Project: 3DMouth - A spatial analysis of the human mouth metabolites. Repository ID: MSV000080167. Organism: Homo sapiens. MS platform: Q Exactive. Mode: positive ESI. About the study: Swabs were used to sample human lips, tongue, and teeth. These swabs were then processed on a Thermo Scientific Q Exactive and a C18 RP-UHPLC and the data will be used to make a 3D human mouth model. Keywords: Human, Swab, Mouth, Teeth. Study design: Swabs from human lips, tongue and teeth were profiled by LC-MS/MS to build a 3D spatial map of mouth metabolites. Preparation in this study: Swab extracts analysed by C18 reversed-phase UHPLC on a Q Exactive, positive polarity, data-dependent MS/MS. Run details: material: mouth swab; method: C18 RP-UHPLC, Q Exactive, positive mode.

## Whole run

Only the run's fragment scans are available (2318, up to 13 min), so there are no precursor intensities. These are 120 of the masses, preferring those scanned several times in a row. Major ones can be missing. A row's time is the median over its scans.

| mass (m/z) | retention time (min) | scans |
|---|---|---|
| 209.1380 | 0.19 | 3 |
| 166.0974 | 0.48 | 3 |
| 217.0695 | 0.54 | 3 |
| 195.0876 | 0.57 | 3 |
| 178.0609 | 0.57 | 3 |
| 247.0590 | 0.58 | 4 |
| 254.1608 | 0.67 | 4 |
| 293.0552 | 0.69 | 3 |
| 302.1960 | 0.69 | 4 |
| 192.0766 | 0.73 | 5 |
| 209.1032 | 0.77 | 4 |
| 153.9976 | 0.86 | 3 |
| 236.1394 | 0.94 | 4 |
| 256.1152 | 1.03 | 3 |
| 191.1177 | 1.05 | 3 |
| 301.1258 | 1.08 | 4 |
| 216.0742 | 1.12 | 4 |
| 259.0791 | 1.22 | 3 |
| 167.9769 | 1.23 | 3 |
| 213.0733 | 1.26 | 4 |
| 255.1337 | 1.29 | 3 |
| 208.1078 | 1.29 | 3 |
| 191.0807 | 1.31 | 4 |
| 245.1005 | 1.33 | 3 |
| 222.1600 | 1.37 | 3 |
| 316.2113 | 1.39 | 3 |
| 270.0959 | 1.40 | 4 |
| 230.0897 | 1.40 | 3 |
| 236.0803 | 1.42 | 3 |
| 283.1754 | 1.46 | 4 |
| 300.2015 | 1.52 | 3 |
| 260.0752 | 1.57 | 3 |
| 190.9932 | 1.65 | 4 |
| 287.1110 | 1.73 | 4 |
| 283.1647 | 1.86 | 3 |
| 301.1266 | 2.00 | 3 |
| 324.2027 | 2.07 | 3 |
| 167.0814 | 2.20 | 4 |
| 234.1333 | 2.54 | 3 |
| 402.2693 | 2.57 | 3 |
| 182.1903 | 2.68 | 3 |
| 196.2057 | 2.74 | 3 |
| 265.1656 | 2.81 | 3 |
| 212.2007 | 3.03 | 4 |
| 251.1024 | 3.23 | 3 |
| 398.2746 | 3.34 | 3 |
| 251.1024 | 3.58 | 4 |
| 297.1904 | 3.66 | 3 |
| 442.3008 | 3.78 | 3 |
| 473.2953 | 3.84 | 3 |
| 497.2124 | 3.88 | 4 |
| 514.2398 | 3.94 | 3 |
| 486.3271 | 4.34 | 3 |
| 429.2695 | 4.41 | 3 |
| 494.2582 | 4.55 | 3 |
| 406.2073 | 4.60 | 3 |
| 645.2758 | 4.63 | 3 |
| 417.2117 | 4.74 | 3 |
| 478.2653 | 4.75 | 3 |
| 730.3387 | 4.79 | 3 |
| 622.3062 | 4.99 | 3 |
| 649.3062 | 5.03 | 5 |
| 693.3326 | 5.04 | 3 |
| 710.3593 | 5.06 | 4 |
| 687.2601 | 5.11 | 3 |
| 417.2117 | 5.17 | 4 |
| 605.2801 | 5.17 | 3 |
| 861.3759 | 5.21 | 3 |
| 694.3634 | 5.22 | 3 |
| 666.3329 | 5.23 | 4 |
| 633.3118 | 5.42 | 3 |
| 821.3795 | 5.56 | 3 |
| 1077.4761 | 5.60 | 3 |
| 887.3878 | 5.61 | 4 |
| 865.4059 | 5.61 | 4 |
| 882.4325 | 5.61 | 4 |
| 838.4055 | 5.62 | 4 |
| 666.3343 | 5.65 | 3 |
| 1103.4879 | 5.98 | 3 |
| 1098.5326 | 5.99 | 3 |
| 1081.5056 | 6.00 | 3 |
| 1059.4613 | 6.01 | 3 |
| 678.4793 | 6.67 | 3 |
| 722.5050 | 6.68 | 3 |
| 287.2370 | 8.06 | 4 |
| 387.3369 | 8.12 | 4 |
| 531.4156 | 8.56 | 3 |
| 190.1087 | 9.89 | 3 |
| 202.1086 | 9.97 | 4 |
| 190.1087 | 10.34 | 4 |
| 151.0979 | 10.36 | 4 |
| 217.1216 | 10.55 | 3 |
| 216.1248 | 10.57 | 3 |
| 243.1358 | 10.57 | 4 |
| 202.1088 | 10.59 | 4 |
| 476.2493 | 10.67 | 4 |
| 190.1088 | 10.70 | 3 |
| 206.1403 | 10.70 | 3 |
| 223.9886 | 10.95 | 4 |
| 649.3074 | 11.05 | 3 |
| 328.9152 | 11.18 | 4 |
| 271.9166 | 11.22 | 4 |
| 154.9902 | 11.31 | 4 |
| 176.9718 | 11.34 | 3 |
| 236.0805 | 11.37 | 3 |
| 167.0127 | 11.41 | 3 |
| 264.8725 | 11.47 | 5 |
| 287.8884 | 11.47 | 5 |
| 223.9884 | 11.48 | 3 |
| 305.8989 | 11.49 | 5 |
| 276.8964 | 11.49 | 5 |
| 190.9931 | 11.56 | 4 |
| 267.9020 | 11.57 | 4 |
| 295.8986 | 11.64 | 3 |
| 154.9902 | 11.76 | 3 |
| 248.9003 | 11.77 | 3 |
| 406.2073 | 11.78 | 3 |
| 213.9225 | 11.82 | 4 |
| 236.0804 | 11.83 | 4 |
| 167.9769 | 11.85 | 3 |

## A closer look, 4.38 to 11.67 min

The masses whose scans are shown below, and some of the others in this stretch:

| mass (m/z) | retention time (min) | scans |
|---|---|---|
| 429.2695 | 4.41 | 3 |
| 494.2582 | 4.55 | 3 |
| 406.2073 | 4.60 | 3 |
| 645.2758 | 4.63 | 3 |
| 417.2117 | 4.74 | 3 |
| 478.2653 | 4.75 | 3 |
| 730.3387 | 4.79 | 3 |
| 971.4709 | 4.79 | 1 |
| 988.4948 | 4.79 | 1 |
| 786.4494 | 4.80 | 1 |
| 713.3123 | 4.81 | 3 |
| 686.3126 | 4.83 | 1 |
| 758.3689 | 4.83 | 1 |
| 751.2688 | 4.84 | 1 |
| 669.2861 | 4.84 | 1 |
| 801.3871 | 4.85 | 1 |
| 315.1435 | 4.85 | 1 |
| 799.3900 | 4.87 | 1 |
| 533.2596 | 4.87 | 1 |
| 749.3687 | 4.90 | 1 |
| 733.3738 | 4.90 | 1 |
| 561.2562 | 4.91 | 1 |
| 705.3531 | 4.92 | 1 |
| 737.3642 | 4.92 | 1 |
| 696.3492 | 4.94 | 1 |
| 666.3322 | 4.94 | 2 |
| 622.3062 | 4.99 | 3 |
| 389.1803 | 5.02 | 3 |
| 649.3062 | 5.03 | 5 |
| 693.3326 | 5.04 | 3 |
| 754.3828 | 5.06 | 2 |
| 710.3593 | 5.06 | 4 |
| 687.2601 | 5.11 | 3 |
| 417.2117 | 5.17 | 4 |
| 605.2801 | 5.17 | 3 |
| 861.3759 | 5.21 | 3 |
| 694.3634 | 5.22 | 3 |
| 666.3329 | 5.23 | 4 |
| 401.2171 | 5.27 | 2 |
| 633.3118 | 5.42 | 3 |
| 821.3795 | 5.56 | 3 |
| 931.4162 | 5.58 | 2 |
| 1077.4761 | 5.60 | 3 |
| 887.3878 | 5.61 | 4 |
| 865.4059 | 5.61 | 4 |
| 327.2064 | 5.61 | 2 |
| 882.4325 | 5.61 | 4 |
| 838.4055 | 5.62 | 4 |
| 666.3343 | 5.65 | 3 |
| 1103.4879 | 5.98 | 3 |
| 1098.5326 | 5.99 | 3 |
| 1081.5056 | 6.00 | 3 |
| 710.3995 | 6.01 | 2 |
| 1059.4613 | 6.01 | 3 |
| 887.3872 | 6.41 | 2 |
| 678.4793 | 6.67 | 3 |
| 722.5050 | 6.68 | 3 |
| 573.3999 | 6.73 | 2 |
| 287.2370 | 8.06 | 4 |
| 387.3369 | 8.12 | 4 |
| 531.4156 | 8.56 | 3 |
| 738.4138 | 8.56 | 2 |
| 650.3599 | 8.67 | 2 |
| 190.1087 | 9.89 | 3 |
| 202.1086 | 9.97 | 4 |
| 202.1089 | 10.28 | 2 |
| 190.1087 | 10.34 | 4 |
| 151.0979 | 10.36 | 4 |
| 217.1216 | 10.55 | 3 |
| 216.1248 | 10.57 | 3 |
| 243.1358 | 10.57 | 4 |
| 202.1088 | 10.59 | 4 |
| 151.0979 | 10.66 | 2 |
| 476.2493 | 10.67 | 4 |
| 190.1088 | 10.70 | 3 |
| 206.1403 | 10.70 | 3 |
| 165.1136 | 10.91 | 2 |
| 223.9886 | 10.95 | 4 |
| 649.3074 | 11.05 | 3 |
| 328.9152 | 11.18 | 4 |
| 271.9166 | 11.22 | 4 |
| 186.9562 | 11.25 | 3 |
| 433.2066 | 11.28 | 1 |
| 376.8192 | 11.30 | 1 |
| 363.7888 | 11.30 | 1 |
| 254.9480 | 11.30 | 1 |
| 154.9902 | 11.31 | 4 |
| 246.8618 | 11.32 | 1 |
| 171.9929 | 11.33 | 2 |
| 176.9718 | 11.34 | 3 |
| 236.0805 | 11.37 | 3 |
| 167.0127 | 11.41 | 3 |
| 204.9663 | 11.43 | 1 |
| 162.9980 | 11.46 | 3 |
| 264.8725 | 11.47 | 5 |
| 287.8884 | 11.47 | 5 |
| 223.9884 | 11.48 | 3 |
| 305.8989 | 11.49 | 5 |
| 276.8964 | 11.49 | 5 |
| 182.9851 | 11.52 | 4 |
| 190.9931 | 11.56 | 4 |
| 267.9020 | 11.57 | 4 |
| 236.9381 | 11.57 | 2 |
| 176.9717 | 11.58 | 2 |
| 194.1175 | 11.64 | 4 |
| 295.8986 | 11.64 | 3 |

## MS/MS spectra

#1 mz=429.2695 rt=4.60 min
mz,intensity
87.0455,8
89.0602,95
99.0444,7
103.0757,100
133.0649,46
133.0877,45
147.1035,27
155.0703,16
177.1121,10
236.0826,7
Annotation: Likely formula C19H40O10 ([M+H]+, ion C19H41O10+). Confidence 0.94.
Fragment ions:
  m/z 87.0455 C4H7O2+
  m/z 89.0602 C4H9O2+
  m/z 99.0444 C5H7O2+
  m/z 103.0757 C5H11O2+
  m/z 133.0649 C9H9O+
  m/z 147.1035 C7H15O3+
  m/z 177.1121 C8H17O4+

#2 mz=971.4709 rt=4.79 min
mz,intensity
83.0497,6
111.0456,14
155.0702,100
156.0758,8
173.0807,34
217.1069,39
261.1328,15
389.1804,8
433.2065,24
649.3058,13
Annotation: Best ion formula, uncertain: C44H75O23+. Another ion of the same compound would help confirm this. Confidence 0.83.
Fragment ions:
  m/z 83.0497 C5H7O+
  m/z 111.0456 C6H7O2+
  m/z 173.0807 C8H13O4+
  m/z 217.1069 C10H17O5+
  m/z 261.1328 C12H21O6+
  m/z 649.3058 C30H49O15+

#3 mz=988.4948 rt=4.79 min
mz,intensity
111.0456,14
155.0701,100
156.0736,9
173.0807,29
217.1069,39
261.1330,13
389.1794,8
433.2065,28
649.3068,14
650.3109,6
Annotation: Likely formula C44H74O23 ([M+NH4]+, ion C44H78NO23+). Confidence 0.78.
Fragment ions:
  m/z 111.0456 C6H7O2+
  m/z 173.0807 C8H13O4+
  m/z 217.1069 C10H17O5+
  m/z 261.1330 C12H21O6+
  m/z 649.3068 C30H49O15+

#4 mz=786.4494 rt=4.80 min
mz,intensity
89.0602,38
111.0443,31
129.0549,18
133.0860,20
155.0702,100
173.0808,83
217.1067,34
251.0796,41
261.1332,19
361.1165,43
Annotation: By mass alone: 89.0602 C4H9O2+.

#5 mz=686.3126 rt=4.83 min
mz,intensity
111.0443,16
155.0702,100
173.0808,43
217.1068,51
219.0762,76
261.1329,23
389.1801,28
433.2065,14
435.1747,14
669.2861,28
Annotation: Neutral losses: NH3 to 669.2861. Tentative formulas, best first: C36H48NO12+, score 0.11.

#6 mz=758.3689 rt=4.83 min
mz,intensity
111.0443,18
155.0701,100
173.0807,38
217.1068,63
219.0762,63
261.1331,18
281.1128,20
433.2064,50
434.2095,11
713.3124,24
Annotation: Neutral losses: C2H7N to 713.3124.

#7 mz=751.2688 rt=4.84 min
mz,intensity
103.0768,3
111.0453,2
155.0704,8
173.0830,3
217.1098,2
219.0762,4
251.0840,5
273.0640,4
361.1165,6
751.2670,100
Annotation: Unassigned.

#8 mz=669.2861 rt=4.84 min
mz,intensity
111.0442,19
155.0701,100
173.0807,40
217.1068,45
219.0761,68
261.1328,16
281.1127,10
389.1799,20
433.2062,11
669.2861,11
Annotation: Unassigned.

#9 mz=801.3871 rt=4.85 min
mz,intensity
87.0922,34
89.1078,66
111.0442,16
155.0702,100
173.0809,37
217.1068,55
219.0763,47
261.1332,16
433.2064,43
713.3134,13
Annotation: By mass alone: 89.1078 C4H13N2+, 87.0922 C4H11N2+.

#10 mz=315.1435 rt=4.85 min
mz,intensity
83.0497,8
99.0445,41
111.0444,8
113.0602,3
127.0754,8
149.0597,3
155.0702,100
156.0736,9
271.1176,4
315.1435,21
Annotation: Tentative formulas, best first: C15H23O7+, score 0.53. The first would be C15H22O7 as [M+H]+. If C15H23O7+: assigned product ions: 271.1176 C13H19O6+, 127.0754 C7H11O2+, 111.0444 C6H7O2+, 99.0445 C5H7O2+, 83.0497 C5H7O+.

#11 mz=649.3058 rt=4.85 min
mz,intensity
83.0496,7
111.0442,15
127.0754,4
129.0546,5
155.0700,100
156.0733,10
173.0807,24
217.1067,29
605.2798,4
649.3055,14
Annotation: Best ion formula, uncertain: C30H49O15+. Confidence 0.66.
Ranked candidates for C30H48O15 [M+H]+:
  0.22 O=C1CCCCC(=O)OCCOCCOC(=O)CCCCC(=O)OCCOCCOC(=O)CCCCC(=O)OCCOCCO1 (in silico)
  0.78 other
Fragment ions:
  m/z 83.0496 C5H7O+
  m/z 111.0442 C6H7O2+
  m/z 127.0754 C7H11O2+
  m/z 129.0546 C6H9O3+
  m/z 173.0807 C8H13O4+
  m/z 217.1067 C10H17O5+
  m/z 649.3055 C30H49O15+ (precursor)

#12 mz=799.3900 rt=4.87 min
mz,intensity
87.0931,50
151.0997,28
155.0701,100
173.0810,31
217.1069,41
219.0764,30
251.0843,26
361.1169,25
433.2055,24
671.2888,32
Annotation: By mass alone: 87.0931 C4H11N2+.

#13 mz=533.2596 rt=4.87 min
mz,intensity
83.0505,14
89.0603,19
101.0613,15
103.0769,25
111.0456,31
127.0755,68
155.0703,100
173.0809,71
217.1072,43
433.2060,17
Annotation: By mass alone: 89.0603 C4H9O2+.

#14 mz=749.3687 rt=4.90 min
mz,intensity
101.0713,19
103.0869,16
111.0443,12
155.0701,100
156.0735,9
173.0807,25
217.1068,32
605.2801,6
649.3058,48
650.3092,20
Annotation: By mass alone: 103.0869 C4H11N2O+, 101.0713 C4H9N2O+.

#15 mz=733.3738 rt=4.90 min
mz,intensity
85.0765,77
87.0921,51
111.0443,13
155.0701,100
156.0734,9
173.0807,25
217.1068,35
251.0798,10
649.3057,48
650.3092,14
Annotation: By mass alone: 87.0921 C4H11N2+, 85.0765 C4H9N2+. Tentative formulas, best first: C39H53N6O6S+, score 0.49; C42H49N6O6+, score 0.44.

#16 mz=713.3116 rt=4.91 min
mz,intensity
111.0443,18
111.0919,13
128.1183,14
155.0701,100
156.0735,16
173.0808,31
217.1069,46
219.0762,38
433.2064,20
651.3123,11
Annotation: Unassigned.

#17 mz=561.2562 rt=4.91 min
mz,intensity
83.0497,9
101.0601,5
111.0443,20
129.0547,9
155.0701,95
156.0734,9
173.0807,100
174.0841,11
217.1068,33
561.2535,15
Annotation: Best ion formula, uncertain: C26H41O13+. Another ion of the same compound would help confirm this. Confidence 0.62.
Fragment ions:
  m/z 83.0497 C5H7O+
  m/z 101.0601 C5H9O2+
  m/z 111.0443 C6H7O2+
  m/z 129.0547 C6H9O3+
  m/z 173.0807 C8H13O4+
  m/z 217.1068 C10H17O5+
  m/z 561.2535 C26H41O13+ (precursor)

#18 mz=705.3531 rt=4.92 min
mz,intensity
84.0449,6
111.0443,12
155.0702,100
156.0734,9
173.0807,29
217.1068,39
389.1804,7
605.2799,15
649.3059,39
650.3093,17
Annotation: No confident match or formula.

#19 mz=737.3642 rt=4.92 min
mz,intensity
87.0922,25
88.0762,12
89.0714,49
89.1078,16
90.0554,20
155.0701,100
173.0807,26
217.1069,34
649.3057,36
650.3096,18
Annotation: Best ion formula, uncertain: C34H57O17+. Another ion of the same compound would help confirm this. Confidence 0.57.
Fragment ions:
  m/z 173.0807 C8H13O4+
  m/z 217.1069 C10H17O5+
  m/z 649.3057 C30H49O15+

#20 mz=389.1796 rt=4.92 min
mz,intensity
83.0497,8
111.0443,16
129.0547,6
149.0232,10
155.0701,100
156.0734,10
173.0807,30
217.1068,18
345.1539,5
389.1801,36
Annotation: Tentatively 1,4,7,14,17-pentaoxacyclotricosane-8,13,18,23-tetrone, O=C1CCCCC(=O)OCCOC(=O)CCCCC(=O)OCCOCCO1 (C18H28O9, [M+H]+). Confidence 0.65.
Ranked candidates for C18H28O9 [M+H]+:
  0.65 1,4,7,14,17-pentaoxacyclotricosane-8,13,18,23-tetrone, O=C1CCCCC(=O)OCCOC(=O)CCCCC(=O)OCCOCCO1
  0.35 other
Fragment ions:
  m/z 83.0497 C5H7O+
  m/z 111.0443 C6H7O2+
  m/z 129.0547 C6H9O3+
  m/z 149.0232 C8H5O3+
  m/z 173.0807 C8H13O4+
  m/z 217.1068 C10H17O5+
  m/z 345.1539 C16H25O8+
  m/z 389.1801 C18H29O9+ (precursor)

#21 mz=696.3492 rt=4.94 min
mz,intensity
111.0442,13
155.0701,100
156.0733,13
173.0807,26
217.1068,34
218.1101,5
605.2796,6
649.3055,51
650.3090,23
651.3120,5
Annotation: Best ion formula, uncertain: C32H55O16+. What was isolated is the M+1 isotope of that ion. Confidence 0.71.

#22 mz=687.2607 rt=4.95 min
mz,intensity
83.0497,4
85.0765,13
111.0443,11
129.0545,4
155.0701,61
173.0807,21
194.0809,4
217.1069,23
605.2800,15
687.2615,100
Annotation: Likely formula C30H48O15 ([M+K]+, ion C30H48KO15+). Confidence 0.81. Class: Carboxylic acids and derivatives. Another ion of the same compound would help confirm this.
Fragment ions:
  m/z 83.0497 C5H7O+
  m/z 111.0443 C6H7O2+
  m/z 129.0545 C6H9O3+
  m/z 173.0807 C8H13O4+
  m/z 217.1069 C10H17O5+
  m/z 687.2615 C30H48KO15+ (precursor)

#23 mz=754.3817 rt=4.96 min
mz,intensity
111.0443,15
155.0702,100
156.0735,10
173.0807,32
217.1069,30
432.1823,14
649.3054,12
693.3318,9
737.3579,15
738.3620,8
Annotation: Likely formula C34H56O17 ([M+NH4]+, ion C34H60NO17+). Confidence 0.85.
Fragment ions:
  m/z 111.0443 C6H7O2+
  m/z 173.0807 C8H13O4+
  m/z 217.1069 C10H17O5+
  m/z 649.3054 C30H49O15+
  m/z 693.3318 C32H53O16+
  m/z 737.3579 C34H57O17+
  m/z 738.3620 C33H56NO17+

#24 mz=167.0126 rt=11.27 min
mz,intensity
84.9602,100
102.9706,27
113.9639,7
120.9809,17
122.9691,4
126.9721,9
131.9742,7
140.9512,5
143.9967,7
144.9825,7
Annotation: Reads as inorganic or metal-containing ion. Confidence 0.80.

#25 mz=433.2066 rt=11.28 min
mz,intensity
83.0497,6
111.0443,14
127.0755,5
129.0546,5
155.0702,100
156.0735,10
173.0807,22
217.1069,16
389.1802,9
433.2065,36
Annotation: Tentatively 1,4,7,14,17,20-hexaoxacyclohexacosane-8,13,21,26-tetrone, O=C1CCCCC(=O)OCCOCCOC(=O)CCCCC(=O)OCCOCCO1 (C20H32O10, [M+H]+). Confidence 0.67. Class: Carboxylic acids and derivatives.
Ranked candidates for C20H32O10 [M+H]+:
  0.67 1,4,7,14,17,20-hexaoxacyclohexacosane-8,13,21,26-tetrone, O=C1CCCCC(=O)OCCOCCOC(=O)CCCCC(=O)OCCOCCO1
  0.33 other
Fragment ions:
  m/z 83.0497 C5H7O+
  m/z 111.0443 C6H7O2+
  m/z 127.0755 C7H11O2+
  m/z 129.0546 C6H9O3+
  m/z 173.0807 C8H13O4+
  m/z 217.1069 C10H17O5+
  m/z 389.1802 C18H29O9+
  m/z 433.2065 C20H33O10+ (precursor)

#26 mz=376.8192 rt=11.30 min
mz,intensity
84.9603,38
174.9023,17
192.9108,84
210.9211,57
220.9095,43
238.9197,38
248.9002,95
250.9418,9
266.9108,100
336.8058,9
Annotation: Reads as inorganic or metal-containing ion. Confidence 0.80.

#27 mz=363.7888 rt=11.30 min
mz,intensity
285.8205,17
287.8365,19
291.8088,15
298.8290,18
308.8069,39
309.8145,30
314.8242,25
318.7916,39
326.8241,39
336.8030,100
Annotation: Reads as inorganic or metal-containing ion. Confidence 0.80.

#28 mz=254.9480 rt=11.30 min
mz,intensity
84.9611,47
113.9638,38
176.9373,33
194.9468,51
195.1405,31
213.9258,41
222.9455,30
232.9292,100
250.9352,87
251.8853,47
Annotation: Reads as inorganic or metal-containing ion. Confidence 0.80.

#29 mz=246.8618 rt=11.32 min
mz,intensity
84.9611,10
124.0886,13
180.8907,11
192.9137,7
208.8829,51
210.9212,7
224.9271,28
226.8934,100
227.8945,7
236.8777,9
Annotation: Reads as inorganic or metal-containing ion. Confidence 0.80.

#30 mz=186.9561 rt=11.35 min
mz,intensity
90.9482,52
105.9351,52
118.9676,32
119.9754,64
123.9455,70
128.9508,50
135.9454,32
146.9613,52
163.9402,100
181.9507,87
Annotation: Reads as inorganic or metal-containing ion. Confidence 0.80.

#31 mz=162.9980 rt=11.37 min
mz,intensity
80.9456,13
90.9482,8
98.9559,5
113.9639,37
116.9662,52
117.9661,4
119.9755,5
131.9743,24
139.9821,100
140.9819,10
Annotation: Reads as inorganic or metal-containing ion. Confidence 0.80.

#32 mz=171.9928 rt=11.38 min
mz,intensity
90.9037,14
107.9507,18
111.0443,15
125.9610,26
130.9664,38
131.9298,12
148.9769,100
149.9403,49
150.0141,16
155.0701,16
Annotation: Reads as inorganic or metal-containing ion. Confidence 0.80.

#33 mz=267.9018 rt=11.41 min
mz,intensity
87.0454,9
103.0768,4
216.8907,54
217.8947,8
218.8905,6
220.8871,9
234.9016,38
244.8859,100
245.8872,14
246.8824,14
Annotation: Reads as inorganic or metal-containing ion. Confidence 0.80.

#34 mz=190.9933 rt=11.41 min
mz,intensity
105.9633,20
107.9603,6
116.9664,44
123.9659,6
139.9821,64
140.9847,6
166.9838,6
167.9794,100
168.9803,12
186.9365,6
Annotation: Reads as inorganic or metal-containing ion. Confidence 0.80.

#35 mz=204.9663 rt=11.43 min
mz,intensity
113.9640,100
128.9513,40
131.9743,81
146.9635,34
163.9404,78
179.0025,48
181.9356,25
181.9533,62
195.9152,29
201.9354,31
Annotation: Reads as inorganic or metal-containing ion. Confidence 0.80.

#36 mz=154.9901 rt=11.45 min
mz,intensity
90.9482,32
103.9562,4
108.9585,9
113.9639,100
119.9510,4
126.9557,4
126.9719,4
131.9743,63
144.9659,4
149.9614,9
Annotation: Reads as inorganic or metal-containing ion. Confidence 0.80.

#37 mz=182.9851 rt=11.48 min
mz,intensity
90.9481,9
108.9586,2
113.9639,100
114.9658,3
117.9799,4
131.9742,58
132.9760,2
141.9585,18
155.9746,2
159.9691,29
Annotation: Reads as inorganic or metal-containing ion. Confidence 0.80.

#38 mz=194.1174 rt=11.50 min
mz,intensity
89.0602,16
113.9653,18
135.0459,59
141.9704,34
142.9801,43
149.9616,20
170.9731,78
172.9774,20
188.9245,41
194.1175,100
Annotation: Ion formula C11H16NO2+; adduct and structure open. Much of the strong signal is not assigned to this ion.

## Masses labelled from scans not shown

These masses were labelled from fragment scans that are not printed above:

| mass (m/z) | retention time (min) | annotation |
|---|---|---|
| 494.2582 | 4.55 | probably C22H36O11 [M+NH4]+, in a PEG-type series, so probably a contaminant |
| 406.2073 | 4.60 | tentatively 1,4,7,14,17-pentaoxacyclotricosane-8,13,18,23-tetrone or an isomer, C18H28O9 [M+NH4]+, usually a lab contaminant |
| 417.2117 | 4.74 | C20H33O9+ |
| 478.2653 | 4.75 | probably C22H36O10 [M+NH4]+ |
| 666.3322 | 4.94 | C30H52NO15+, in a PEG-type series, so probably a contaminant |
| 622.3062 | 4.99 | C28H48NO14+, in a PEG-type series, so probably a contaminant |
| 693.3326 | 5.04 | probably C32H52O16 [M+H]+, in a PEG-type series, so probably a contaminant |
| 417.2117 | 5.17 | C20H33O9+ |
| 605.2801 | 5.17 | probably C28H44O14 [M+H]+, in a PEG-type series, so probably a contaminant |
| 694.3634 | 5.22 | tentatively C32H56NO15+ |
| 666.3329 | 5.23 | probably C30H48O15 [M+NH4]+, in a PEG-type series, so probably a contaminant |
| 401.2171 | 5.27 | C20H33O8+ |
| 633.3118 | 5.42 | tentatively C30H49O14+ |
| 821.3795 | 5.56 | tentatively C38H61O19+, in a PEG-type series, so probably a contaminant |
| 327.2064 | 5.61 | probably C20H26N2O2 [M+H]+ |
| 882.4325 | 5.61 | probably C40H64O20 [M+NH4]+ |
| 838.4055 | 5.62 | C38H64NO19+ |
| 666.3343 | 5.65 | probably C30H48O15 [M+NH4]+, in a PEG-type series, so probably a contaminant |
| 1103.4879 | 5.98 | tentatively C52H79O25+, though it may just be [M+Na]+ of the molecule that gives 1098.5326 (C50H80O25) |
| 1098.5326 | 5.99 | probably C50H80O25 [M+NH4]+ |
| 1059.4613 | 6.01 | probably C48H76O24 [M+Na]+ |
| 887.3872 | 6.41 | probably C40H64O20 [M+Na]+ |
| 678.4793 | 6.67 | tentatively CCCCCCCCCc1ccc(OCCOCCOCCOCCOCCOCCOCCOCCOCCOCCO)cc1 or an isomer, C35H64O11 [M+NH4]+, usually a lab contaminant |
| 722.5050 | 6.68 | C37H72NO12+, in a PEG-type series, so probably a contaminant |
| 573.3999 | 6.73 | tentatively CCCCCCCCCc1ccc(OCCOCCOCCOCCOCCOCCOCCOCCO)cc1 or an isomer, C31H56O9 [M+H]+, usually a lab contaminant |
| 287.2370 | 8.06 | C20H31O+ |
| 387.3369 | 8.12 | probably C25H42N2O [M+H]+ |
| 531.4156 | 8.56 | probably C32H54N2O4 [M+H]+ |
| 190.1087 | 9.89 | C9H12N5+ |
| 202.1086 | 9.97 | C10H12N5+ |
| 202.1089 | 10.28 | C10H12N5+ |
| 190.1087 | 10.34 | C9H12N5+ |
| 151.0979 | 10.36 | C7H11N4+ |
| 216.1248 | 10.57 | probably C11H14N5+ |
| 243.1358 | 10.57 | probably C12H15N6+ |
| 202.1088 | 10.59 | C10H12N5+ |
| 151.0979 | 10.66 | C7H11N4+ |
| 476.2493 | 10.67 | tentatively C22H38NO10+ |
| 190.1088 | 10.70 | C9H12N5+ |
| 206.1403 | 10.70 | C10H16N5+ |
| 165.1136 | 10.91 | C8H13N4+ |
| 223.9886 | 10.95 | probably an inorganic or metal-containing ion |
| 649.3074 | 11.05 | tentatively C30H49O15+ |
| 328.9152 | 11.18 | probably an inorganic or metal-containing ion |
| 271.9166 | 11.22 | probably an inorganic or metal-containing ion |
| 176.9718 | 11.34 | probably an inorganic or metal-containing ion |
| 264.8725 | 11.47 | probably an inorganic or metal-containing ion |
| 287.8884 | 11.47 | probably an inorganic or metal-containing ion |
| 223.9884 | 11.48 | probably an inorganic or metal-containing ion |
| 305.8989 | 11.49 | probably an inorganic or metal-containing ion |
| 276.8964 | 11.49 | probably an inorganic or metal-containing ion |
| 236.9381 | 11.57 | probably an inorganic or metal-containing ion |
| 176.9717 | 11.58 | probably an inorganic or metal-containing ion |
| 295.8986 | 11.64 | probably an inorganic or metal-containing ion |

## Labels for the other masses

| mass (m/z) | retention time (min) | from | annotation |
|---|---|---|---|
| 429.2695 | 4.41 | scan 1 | probably C19H40O10 [M+H]+ |
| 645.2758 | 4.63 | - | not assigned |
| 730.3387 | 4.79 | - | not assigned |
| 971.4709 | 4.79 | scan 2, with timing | probably [M+H]+ of the molecule that gives 988.4948 (C44H74O23) |
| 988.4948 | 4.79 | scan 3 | probably C44H74O23 [M+NH4]+ |
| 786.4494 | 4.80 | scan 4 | not assigned |
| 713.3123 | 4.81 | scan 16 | not assigned |
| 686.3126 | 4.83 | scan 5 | not assigned |
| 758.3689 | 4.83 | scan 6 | not assigned |
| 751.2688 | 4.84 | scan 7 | not assigned |
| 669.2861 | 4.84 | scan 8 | not assigned |
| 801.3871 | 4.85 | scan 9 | not assigned |
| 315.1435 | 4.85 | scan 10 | not assigned |
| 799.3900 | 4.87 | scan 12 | not assigned |
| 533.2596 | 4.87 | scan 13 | not assigned |
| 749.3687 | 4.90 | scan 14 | not assigned |
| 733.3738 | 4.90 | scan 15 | not assigned |
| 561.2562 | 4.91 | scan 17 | tentatively C26H41O13+, in a PEG-type series, so probably a contaminant |
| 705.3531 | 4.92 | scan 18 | not assigned |
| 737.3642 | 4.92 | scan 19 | tentatively C34H57O17+, in a PEG-type series, so probably a contaminant |
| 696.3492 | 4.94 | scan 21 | perhaps an isotope peak of C32H55O16+ |
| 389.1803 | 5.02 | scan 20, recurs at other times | tentatively 1,4,7,14,17-pentaoxacyclotricosane-8,13,18,23-tetrone, C18H28O9 [M+H]+, usually a lab contaminant (perhaps background, or a peak's tail) |
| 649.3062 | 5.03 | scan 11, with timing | probably [M+H]+ of the molecule that gives 687.2601 (C30H48O15) |
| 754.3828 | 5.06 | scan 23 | probably C34H56O17 [M+NH4]+, in a PEG-type series, so probably a contaminant |
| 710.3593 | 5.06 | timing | probably [M+NH4]+ of the molecule that gives 693.3326 (C32H52O16), in a PEG-type series, so probably a contaminant |
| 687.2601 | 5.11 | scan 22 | probably C30H48O15 [M+K]+ |
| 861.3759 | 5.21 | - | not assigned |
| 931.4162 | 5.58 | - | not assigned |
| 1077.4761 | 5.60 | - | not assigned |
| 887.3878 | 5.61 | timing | probably [M+Na]+ of the molecule that gives 882.4325 (C40H64O20) |
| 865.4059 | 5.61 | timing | probably [M+H]+ of the molecule that gives 882.4325 (C40H64O20) |
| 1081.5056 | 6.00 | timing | probably [M+H]+ of the molecule that gives 1098.5326 (C50H80O25) |
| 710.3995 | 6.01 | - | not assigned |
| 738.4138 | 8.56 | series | likely an ethoxylated polymer, in a series 44.026 Da apart in neutral mass |
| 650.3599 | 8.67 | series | likely an ethoxylated polymer, in a series 44.026 Da apart in neutral mass |
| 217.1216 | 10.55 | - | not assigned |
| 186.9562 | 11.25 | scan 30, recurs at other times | probably an inorganic or metal-containing ion (perhaps background, or a peak's tail) |
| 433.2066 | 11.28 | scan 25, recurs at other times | tentatively 1,4,7,14,17,20-hexaoxacyclohexacosane-8,13,21,26-tetrone, C20H32O10 [M+H]+, usually a lab contaminant (perhaps background, or a peak's tail) |
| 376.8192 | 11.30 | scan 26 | probably an inorganic or metal-containing ion |
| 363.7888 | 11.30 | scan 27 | probably an inorganic or metal-containing ion |
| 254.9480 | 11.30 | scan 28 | probably an inorganic or metal-containing ion |
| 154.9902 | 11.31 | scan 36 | probably an inorganic or metal-containing ion |
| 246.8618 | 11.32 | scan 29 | probably an inorganic or metal-containing ion |
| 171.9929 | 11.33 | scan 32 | probably an inorganic or metal-containing ion |
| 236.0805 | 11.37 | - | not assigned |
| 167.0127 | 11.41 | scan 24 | probably an inorganic or metal-containing ion |
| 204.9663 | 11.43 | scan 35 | probably an inorganic or metal-containing ion |
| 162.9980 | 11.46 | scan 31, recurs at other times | probably an inorganic or metal-containing ion (perhaps background, or a peak's tail) |
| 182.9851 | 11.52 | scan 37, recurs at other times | probably an inorganic or metal-containing ion (perhaps background, or a peak's tail) |
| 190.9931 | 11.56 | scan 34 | probably an inorganic or metal-containing ion |
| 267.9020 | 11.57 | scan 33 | probably an inorganic or metal-containing ion |
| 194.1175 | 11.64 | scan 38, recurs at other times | probably C11H16NO2+ (the spectrum may be mixed) (perhaps background, or a peak's tail) |

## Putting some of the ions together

- At 4.79 min, 2 masses probably come from one molecule, C44H74O23: 988.4948 [M+NH4]+ and 971.4709 [M+H]+.
- At 5.04 min, 2 masses probably come from one molecule, C32H52O16, in a PEG-type series, so probably a contaminant: 693.3326 [M+H]+ and 710.3593 [M+NH4]+.
- At 5.11 min, 2 masses probably come from one molecule, C30H48O15: 687.2601 [M+K]+ and 649.3062 [M+H]+.
- At 5.61 min, 3 masses probably come from one molecule, C40H64O20: 882.4325 [M+NH4]+, 865.4059 [M+H]+ and 887.3878 [M+Na]+.
- At 5.99 min, 2 masses probably come from one molecule, C50H80O25: 1098.5326 [M+NH4]+ and 1081.5056 [M+H]+.